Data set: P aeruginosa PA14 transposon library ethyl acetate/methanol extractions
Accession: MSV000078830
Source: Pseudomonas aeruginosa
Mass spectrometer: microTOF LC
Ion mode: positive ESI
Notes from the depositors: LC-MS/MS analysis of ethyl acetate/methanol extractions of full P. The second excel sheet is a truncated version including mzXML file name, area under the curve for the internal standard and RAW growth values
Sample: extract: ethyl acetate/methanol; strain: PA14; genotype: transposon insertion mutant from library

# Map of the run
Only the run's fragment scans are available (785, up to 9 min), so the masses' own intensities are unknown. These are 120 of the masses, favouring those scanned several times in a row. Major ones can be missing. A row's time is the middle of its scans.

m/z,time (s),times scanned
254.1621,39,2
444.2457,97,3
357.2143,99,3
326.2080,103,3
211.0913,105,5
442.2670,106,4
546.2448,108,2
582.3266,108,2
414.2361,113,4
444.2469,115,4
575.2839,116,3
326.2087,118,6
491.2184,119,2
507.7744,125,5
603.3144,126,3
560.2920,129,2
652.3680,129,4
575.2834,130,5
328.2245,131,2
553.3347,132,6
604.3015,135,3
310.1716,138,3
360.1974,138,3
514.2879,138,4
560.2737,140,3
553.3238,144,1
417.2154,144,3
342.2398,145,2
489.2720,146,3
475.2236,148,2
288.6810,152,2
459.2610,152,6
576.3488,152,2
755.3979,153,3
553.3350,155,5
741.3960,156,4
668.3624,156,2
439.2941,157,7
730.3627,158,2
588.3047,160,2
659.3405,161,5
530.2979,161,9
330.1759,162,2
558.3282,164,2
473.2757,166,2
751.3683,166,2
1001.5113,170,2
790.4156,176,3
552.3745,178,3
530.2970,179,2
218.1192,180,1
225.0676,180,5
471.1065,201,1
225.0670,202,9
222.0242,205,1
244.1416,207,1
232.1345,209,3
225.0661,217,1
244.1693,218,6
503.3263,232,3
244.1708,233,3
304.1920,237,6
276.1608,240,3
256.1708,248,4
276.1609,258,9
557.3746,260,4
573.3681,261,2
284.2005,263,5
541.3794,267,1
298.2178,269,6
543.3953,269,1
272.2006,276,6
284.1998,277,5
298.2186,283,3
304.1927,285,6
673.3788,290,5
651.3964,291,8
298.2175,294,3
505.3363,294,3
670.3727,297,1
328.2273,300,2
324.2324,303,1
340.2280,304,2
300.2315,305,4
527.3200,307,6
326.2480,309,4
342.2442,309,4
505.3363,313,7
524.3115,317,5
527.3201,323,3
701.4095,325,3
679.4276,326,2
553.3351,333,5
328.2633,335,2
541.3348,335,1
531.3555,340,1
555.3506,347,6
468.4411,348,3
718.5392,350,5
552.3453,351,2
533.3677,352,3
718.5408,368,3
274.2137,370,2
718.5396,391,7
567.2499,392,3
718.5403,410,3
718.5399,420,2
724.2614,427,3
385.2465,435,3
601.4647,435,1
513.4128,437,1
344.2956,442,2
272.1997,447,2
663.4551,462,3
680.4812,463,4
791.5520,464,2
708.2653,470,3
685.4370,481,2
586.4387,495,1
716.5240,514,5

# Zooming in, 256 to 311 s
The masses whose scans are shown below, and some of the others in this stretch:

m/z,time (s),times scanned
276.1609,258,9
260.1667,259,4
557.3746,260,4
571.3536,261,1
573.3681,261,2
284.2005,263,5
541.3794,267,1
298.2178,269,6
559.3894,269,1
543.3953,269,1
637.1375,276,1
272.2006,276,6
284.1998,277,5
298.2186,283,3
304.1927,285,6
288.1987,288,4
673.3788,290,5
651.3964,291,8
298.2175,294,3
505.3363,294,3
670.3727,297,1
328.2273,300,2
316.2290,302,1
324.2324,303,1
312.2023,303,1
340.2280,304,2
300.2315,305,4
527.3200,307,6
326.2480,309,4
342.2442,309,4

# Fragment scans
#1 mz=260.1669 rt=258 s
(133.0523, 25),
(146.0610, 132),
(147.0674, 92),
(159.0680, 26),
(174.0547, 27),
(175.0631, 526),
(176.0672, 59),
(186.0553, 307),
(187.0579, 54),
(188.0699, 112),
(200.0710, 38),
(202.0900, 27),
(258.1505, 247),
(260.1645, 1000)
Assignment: Ion C16H22NO2+, likely [M+H]+ of C16H21NO2; structure open. Confidence 0.77.
Ranked candidates for C16H21NO2 [M+H]+: 2-heptyl-3-hydroxy-4(1H)-Quinolone, CCCCCCCc1nc2ccccc2c(O)c1O 0.38; none of these 0.62
Peaks: 260.1645: C16H22NO2+ (precursor); 188.0699: C11H10NO2+ (loss of C5H12); 174.0547: C10H8NO2+ (loss of C6H14); 146.0610: C9H8NO+ (loss of C7H14O)

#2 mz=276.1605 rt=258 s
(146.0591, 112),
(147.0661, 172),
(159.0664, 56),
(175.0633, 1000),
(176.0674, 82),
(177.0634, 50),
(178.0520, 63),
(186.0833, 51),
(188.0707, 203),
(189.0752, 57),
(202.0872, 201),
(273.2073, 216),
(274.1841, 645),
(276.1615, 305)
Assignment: Ion C16H22NO3+, likely [M+H]+ of C16H21NO3; structure open. Confidence 0.87.
Ranked candidates: 2-heptyl-1,3-dihydroxyquinolin-4-one, CCCCCCCc1c(O)c(=O)c2ccccc2n1O as [M+H]+ 0.14; 1-hydroxy-2-(7-hydroxyheptyl)quinolin-1-ium-4-ol, OCCCCCCCc1cc(O)c2ccccc2[n+]1O as [M+H]+ 0.11; 3-hydroxy-2-(7-hydroxyheptyl)-1H-quinolin-4-one, OCCCCCCCc1nc2ccccc2c(O)c1O as [M+H]+ (in silico) 0.11; none of these 0.64
Peaks: 276.1615: C16H22NO3+ (precursor); 202.0872: C12H12NO2+ (loss of C4H10O); 188.0707: C11H10NO2+ (loss of C5H12O); 178.0520: C9H8NO3+ (loss of C7H14); 146.0591: C9H8NO+ (loss of C7H14O2)

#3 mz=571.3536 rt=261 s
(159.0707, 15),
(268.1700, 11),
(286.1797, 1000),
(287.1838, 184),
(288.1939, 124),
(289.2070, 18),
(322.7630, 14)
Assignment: Best ion formula, uncertain: C36H47N2O4+. This ion alone may not settle the call. Confidence 0.75.
Peaks: 288.1939: C18H26NO2+; 286.1797: C18H24NO2+

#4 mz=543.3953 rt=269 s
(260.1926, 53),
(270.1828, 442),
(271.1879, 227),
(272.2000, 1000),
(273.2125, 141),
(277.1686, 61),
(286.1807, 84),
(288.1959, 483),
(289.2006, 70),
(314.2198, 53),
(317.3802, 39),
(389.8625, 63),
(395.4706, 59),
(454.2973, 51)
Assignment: Best ion formula, uncertain: C36H51N2O2+. A better scan would help confirm this. Confidence 0.62.
Peaks: 288.1959: C18H26NO2+; 286.1807: C18H24NO2+; 277.1686: C19H21N2+; 272.2000: C18H26NO+; 270.1828: C18H24NO+

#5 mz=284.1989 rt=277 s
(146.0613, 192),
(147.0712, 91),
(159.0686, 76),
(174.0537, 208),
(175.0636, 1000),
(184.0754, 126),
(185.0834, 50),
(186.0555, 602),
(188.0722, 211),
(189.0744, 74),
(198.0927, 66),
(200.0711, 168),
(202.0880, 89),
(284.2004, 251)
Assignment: Best ion formula, uncertain: C19H26NO+. A better scan would help confirm this. Some main peaks are unassigned, so the spectrum may be mixed.

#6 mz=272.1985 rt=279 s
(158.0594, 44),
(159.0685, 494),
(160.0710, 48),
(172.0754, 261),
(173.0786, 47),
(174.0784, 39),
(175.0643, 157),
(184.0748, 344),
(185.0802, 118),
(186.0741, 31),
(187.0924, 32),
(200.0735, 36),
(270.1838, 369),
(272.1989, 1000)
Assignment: Probably not a sample metabolite as such: magnesium adduct ion, MgC13H27N3Na+. A better scan would help confirm this. Confidence 0.64.

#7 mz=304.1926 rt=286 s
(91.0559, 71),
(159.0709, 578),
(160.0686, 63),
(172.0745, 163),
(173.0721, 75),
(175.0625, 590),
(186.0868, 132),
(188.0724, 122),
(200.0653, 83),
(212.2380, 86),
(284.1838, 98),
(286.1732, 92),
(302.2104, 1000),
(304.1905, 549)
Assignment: The ion is C18H26NO3+. Some main peaks are unassigned, so the spectrum may be mixed.

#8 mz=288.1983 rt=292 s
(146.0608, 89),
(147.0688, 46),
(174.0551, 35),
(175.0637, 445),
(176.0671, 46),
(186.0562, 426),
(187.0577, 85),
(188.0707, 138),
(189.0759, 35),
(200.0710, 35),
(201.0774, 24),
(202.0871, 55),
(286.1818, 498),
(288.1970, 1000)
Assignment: Probably not a sample metabolite as such: calcium adduct ion, CaC17H30N+. Confidence 0.56.

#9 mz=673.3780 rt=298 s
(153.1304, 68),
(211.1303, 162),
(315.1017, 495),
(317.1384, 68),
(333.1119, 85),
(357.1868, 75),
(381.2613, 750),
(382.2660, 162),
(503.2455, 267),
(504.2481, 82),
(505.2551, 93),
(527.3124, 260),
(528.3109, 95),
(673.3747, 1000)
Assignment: [M+Na]+ of C32H58O13; a weak lead is Rha-Rha-C10-C10, CCCCCCCC(CC(=O)O)OC(=O)CC(CCCCCCC)OC1OC(C)C(O)C(O)C1OC1OC(C)C(O)C(O)C1O or something close to it. Confidence 0.62.
Peaks: 673.3747: C32H58NaO13+ (precursor); 527.3124: C24H47O12+ (loss of C8H11NaO)

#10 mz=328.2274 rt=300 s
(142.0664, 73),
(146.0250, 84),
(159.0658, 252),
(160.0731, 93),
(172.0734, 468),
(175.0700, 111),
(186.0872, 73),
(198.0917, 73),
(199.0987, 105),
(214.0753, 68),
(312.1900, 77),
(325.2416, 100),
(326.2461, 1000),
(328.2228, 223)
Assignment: Ion C21H30NO2+, likely [M+H]+ of C21H29NO2; structure open. Some main peaks are unassigned, so the spectrum may be mixed.

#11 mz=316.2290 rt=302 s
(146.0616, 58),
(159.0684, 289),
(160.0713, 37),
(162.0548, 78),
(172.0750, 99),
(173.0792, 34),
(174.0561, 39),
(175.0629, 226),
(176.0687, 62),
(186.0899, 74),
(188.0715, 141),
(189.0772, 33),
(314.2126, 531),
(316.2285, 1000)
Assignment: Ion C20H30NO2+, likely [M+H]+ of C20H29NO2; structure open. Confidence 0.99.
Ranked candidates for C20H29NO2 [M+H]+: 1-hydroxy-2-undecylquinolin-4-one, CCCCCCCCCCCc1cc(=O)c2ccccc2n1O 0.46; 3-hydroxy-2-undecyl-1H-quinolin-4-one, CCCCCCCCCCCc1[nH]c2ccccc2c(=O)c1O 0.06; 2-decyl-1-hydroxy-3-methylquinolin-4-one, CCCCCCCCCCc1c(C)c(=O)c2ccccc2n1O 0.04; none of these 0.44
Peaks: 316.2285: C20H30NO2+ (precursor); 188.0715: C11H10NO2+ (loss of C9H20); 186.0899: C12H12NO+ (loss of C8H18O); 174.0561: C10H8NO2+ (loss of C10H22); 172.0750: C11H10NO+ (loss of C9H20O); 162.0548: C9H8NO2+ (loss of C11H22); 146.0616: C9H8NO+ (loss of C11H22O)

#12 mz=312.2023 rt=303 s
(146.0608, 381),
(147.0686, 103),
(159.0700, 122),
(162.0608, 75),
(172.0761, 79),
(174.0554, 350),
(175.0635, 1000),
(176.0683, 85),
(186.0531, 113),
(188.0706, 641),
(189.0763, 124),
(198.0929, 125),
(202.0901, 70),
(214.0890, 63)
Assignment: Probably not a sample metabolite as such: calcium adduct ion, CaC16H34NS+. Confidence 0.58.

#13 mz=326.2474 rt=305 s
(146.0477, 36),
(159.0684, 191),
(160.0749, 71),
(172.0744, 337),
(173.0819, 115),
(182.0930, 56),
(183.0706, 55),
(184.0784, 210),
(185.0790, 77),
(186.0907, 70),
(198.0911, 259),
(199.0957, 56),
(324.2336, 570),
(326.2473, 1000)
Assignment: Ion C22H32NO+, likely [M+H]+ of C22H31NO; structure open. Confidence 0.96. Class: Quinolines and derivatives.
Peaks: 326.2473: C22H32NO+ (precursor); 198.0911: C13H12NO+ (loss of C9H20); 186.0907: C12H12NO+ (loss of C10H20); 172.0744: C11H10NO+ (loss of C11H22); 160.0749: C10H10NO+ (loss of C12H22)

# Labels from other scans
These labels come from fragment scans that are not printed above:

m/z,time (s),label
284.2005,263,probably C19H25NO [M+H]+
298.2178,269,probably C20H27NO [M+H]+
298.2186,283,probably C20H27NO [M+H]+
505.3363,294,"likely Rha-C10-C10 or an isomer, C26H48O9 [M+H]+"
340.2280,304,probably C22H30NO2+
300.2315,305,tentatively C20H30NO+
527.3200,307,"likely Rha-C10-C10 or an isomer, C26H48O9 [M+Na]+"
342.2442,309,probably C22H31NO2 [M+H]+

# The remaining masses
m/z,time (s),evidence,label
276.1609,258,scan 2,probably C16H21NO3 [M+H]+
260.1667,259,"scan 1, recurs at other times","probably C16H21NO2 [M+H]+ (perhaps background, or a peak's tail)"
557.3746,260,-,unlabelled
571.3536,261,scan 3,tentatively C36H47N2O4+
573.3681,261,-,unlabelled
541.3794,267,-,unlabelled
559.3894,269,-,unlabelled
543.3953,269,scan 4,tentatively C36H51N2O2+
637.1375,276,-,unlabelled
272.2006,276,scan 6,probably a magnesium adduct ion
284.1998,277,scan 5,tentatively C19H26NO+ (the spectrum may be mixed)
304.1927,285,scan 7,probably C18H26NO3+ (the spectrum may be mixed)
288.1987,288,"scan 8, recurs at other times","probably a calcium adduct ion (perhaps background, or a peak's tail)"
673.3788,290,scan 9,"tentatively Rha-Rha-C10-C10 or an isomer, C32H58O13 [M+Na]+"
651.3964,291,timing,probably [M+H]+ of the molecule that gives 673.3788 (tentatively Rha-Rha-C10-C10 or an isomer)
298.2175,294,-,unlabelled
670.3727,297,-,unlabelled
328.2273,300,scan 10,probably C21H29NO2 [M+H]+ (the spectrum may be mixed)
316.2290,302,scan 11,probably C20H29NO2 [M+H]+
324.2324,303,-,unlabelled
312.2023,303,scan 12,probably a calcium adduct ion
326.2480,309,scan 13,probably C22H31NO [M+H]+

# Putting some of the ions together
- At 290 s, 2 masses probably come from one molecule, tentatively Rha-Rha-C10-C10 or an isomer (C32H58O13): 673.3788 [M+Na]+ and 651.3964 [M+H]+.